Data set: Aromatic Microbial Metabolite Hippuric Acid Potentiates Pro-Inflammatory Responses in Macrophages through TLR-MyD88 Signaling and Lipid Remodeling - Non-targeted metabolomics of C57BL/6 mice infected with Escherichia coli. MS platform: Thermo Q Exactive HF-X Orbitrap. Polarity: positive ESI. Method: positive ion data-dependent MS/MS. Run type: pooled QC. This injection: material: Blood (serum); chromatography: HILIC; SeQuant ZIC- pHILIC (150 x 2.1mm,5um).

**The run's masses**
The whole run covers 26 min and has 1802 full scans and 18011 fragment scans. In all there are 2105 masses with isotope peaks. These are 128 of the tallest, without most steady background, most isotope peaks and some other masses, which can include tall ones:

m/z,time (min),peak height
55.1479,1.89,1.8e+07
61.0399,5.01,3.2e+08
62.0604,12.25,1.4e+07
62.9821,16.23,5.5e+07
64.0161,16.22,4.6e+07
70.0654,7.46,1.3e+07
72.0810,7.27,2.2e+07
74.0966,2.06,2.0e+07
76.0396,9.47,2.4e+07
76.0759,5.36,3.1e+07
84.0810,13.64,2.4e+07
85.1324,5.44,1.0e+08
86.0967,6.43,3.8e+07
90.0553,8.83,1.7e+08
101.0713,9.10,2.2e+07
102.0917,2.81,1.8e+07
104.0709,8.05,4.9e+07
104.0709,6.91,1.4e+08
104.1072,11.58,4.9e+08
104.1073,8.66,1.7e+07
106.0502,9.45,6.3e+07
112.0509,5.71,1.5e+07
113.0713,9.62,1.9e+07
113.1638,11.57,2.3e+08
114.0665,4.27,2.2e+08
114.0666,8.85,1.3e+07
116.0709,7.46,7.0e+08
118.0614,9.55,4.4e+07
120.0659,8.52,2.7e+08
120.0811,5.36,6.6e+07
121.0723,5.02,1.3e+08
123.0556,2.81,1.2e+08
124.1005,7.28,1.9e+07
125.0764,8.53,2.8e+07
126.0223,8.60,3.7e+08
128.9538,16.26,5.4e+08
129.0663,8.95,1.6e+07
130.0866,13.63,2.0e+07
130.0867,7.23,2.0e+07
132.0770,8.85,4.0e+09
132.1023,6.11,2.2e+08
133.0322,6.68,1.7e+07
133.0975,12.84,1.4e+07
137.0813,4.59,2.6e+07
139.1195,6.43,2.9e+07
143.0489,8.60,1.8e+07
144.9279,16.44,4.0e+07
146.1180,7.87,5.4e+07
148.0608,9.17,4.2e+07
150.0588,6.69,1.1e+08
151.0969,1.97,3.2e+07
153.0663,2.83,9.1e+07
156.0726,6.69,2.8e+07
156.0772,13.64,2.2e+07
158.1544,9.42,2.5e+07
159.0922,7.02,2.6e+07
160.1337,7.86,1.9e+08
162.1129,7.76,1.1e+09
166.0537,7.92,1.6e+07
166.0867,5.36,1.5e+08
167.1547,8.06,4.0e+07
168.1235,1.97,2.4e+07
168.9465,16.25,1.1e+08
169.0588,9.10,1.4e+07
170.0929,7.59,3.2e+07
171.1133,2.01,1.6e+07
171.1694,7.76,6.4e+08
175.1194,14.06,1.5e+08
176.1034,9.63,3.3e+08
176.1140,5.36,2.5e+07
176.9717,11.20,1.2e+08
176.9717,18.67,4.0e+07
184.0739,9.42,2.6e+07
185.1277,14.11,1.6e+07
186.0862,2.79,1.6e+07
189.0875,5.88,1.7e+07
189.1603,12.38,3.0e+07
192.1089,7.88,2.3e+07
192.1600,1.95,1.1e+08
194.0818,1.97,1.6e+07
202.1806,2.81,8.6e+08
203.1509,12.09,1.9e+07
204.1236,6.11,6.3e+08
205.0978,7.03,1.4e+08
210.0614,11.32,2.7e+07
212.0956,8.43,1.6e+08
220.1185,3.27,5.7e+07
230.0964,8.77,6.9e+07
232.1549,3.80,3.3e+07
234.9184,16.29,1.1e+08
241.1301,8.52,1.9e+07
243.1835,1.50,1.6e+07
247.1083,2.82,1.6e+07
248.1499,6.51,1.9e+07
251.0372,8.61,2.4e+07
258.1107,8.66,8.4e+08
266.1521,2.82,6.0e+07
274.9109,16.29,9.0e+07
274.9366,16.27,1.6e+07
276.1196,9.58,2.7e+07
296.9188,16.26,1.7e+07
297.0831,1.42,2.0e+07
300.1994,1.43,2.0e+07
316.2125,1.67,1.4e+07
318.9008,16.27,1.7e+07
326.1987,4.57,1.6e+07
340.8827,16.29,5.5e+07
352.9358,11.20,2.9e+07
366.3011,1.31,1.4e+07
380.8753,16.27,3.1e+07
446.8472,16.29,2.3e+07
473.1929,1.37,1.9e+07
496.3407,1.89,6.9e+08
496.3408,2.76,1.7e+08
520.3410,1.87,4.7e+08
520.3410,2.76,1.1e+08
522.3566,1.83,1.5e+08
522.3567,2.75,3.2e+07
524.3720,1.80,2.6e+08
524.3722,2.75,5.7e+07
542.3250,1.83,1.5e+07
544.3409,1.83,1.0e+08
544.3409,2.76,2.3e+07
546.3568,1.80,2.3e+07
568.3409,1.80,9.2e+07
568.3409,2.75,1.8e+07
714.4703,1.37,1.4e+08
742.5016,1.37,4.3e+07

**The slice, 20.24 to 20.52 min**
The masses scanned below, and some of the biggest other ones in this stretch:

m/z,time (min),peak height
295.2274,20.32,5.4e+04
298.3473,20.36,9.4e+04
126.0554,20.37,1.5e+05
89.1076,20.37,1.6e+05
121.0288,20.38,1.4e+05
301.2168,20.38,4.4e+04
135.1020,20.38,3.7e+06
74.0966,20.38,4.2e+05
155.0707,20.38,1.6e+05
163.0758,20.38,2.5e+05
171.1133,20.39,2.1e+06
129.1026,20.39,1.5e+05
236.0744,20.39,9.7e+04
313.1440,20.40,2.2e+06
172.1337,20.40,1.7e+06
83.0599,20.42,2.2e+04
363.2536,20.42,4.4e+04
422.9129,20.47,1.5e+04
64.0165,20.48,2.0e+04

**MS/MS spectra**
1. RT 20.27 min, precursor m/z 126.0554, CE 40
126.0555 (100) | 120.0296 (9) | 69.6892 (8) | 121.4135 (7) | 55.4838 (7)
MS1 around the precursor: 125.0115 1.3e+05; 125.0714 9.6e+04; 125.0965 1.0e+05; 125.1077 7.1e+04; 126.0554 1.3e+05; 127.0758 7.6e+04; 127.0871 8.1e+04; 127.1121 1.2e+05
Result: Ion formula C6H8NO2+; adduct and structure open. This scan alone may not settle the call.

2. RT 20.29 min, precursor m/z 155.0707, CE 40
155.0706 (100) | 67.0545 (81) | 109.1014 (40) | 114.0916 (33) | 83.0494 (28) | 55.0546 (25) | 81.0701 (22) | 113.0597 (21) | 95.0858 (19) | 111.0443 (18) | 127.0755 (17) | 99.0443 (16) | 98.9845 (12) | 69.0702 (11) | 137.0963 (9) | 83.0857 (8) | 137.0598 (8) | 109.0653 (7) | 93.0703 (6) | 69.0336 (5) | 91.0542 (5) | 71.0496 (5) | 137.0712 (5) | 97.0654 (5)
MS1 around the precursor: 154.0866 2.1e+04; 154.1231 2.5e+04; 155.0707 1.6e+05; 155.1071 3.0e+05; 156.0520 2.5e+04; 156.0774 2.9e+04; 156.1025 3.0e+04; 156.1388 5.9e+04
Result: Assigned product ions: 83.0494 C5H7O+, 67.0545 C5H7+, 55.0546 C4H7+. Ion formula C8H11O3+; adduct and structure open.

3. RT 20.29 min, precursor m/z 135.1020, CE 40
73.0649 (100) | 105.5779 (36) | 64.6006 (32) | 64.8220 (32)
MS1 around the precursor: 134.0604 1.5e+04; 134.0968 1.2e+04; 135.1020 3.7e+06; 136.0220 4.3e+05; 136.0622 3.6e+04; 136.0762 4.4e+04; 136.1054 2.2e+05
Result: C6H15O3+; most likely C6H14O3 as [M+H]+. No structure assigned. This scan alone may not settle the call.
Ranked candidates for C6H14O3 [M+H]+:
2-(2-Ethoxyethoxy)ethanol, CCOCCOCCO: 0.31
1-methoxy-2-(methoxymethoxy)propane, COCOC(C)COC: 0.04
none of these: 0.65

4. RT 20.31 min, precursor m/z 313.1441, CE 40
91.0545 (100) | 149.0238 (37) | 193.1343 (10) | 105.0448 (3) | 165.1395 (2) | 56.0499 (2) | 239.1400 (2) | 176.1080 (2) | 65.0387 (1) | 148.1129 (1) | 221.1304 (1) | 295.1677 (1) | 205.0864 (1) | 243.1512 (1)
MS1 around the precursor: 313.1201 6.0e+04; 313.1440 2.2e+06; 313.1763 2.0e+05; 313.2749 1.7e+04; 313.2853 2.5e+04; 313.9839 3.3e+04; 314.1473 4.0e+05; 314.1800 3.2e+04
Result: Fragments: 149.0238 C8H5O3+, 91.0545 C7H7+. [M+H]+ of C19H20O4; probably Benzyl butyl phthalate, CCCCOC(=O)c1ccccc1C(=O)OCc1ccccc1 or a near isomer. Class: Benzene and substituted derivatives.

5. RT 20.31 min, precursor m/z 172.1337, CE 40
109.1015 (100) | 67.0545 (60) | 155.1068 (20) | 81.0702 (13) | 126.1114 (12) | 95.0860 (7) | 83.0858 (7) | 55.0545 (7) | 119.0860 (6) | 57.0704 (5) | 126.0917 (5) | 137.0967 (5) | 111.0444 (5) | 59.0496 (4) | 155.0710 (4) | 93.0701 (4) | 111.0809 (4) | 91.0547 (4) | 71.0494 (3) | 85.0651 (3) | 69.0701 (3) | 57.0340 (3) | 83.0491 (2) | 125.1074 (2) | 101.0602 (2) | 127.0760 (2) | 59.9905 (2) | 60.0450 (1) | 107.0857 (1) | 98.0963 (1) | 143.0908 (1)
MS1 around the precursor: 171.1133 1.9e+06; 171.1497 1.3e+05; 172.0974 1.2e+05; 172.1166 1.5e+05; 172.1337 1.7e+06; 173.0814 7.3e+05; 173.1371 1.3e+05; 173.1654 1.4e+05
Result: Fragment formulas: 155.1068 C9H15O2+, 109.1015 C8H13+, 67.0545 C5H7+. Ion formula C9H18NO2+; adduct and structure open.

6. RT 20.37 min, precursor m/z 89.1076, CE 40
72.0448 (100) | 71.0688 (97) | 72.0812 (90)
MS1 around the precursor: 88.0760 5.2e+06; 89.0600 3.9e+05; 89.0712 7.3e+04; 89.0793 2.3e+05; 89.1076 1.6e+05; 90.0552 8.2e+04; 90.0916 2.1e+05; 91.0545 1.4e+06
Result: Losses from the precursor: NH3 to 72.0812. Ion formula probably C4H13N2+. The spectrum may be mixed.

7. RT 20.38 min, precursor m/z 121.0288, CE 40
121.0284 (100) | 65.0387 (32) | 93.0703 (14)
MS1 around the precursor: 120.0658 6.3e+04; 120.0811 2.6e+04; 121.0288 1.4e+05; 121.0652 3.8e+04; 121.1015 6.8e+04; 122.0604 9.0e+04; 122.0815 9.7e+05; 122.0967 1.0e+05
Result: Ion formula C7H5O2+; adduct and structure open. Possibly formed in the source.

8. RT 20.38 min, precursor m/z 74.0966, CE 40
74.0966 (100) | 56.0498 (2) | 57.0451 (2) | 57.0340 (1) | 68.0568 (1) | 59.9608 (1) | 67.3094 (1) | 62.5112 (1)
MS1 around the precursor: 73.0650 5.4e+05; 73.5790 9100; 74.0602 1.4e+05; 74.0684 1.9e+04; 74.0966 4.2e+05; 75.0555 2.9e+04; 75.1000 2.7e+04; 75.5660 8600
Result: Ion formula C4H12N+; adduct and structure open.

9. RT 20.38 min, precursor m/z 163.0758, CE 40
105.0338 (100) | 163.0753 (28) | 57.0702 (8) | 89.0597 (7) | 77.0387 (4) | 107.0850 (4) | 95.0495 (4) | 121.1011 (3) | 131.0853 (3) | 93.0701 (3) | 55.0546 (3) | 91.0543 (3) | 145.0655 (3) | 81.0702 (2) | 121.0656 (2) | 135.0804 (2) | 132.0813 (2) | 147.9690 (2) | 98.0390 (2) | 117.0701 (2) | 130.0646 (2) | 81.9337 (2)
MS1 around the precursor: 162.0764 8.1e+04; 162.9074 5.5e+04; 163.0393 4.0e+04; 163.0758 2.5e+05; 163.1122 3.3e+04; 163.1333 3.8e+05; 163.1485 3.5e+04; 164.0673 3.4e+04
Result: Ion formula C10H11O2+; adduct and structure open. Class: Organooxygen compounds.
Ranked candidates for C10H10O2 [M+H]+:
Allyl benzoate, C=CCOC(=O)c1ccccc1: 0.42
Benzoylacetone, CC(=O)CC(=O)c1ccccc1: 0.21
none of these: 0.37

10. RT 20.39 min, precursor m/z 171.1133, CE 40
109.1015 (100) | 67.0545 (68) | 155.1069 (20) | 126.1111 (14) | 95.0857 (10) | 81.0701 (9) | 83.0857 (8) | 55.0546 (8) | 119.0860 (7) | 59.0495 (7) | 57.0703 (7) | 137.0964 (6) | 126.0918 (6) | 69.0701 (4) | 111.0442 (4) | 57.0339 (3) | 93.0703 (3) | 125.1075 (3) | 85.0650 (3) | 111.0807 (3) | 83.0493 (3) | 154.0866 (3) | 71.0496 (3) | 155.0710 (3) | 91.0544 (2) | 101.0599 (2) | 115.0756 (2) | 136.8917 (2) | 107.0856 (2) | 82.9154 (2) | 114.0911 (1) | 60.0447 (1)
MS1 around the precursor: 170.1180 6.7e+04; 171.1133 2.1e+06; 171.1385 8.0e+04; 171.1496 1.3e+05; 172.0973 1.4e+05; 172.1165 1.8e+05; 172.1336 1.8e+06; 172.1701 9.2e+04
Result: Assigned product ions: 95.0857 C7H11+, 81.0701 C6H9+, 67.0545 C5H7+. Ion formula C8H15N2O2+; adduct and structure open.

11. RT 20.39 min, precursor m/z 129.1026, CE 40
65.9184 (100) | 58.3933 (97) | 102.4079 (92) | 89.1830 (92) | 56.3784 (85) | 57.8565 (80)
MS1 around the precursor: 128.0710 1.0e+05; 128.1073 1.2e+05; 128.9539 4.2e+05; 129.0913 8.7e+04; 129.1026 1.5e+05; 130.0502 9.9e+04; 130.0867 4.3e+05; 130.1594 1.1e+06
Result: Ion formula probably C6H13N2O+. This ion alone may not settle the call. The spectrum may be mixed.

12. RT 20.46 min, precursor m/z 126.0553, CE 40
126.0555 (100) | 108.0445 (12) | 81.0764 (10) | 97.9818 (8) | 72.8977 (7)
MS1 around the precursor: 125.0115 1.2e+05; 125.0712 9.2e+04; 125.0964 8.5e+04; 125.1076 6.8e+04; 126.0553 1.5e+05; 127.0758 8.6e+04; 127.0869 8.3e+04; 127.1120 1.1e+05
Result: Losses from the precursor: H2O to 108.0445. Ion formula C6H8NO2+; adduct and structure open. The spectrum may be mixed.

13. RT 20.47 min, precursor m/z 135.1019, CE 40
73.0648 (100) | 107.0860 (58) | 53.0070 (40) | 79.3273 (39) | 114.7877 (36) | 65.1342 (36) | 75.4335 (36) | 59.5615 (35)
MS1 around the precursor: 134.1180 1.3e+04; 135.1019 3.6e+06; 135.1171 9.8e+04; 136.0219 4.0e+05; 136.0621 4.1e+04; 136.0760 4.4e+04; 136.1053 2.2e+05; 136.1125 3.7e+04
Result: C6H15O3+; most likely C6H14O3 as [M+H]+. No structure assigned. Some main peaks are unassigned, so the spectrum may be mixed.

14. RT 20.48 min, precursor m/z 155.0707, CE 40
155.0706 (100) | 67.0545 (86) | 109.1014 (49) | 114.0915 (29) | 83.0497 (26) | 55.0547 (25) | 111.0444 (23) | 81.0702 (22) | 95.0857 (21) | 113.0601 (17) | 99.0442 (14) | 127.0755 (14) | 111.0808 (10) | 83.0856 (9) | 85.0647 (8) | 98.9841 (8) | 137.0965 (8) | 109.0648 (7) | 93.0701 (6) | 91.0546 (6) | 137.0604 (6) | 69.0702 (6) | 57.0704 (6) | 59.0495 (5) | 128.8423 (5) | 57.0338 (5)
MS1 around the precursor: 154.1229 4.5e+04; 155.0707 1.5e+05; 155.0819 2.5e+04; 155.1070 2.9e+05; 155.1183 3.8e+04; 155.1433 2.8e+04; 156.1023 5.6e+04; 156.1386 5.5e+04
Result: Fragment formulas: 113.0601 C6H9O2+, 111.0444 C6H7O2+, 83.0497 C5H7O+, 81.0702 C6H9+, 67.0545 C5H7+, 55.0547 C4H7+. Ion formula C8H11O3+; adduct and structure open.

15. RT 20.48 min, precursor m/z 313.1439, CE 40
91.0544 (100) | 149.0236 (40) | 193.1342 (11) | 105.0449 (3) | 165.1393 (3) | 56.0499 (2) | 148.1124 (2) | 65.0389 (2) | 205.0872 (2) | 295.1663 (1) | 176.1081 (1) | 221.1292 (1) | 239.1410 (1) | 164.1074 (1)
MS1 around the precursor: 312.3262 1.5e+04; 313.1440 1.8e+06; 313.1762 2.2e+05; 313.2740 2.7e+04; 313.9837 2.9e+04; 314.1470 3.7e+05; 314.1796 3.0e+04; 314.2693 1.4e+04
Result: Fragment formulas: 149.0236 C8H5O3+, 91.0544 C7H7+. [M+H]+ of C19H20O4; probably Benzyl butyl phthalate, CCCCOC(=O)c1ccccc1C(=O)OCc1ccccc1 or a near isomer. Class: Benzene and substituted derivatives.

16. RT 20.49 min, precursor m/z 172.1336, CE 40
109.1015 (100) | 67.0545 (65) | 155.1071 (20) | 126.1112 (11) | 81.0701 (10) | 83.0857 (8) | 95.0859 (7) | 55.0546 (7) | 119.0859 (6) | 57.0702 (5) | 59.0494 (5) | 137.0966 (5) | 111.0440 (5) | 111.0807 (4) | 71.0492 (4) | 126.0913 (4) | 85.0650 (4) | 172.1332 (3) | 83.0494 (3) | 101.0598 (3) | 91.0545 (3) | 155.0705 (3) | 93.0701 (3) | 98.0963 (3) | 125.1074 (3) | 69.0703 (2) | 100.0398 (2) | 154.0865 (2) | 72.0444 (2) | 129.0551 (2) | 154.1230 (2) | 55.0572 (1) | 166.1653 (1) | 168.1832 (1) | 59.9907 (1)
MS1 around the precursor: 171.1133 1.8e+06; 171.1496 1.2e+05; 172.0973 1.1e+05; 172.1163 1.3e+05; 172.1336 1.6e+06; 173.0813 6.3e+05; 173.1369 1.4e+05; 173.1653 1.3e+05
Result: Fragments: 155.1071 C9H15O2+, 109.1015 C8H13+, 67.0545 C5H7+. Ion formula C9H18NO2+; adduct and structure open.

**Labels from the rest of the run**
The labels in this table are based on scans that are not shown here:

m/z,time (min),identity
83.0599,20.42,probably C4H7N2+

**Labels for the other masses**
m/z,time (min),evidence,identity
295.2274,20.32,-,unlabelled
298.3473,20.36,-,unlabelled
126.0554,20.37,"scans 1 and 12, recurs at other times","probably C6H8NO2+ (perhaps background, or a peak's tail)"
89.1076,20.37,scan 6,tentatively C4H13N2+ (the spectrum may be mixed)
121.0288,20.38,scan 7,probably C7H5O2+
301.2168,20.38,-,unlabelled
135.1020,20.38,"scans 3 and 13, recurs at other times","probably C6H14O3 [M+H]+ (perhaps background, or a peak's tail)"
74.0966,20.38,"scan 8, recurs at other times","probably C4H12N+ (perhaps background, or a peak's tail)"
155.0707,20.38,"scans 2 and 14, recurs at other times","C8H11O3+ (perhaps background, or a peak's tail)"
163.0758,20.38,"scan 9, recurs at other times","C10H11O2+ (perhaps background, or a peak's tail)"
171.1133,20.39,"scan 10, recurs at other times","probably C8H15N2O2+ (perhaps background, or a peak's tail)"
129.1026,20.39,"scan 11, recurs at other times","tentatively C6H13N2O+ (the spectrum may be mixed) (perhaps background, or a peak's tail)"
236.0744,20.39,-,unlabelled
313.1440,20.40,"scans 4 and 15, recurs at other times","likely Benzyl butyl phthalate or an isomer, C19H20O4 [M+H]+, usually a lab contaminant (perhaps background, or a peak's tail)"
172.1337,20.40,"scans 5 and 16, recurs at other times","C9H18NO2+ (perhaps background, or a peak's tail)"
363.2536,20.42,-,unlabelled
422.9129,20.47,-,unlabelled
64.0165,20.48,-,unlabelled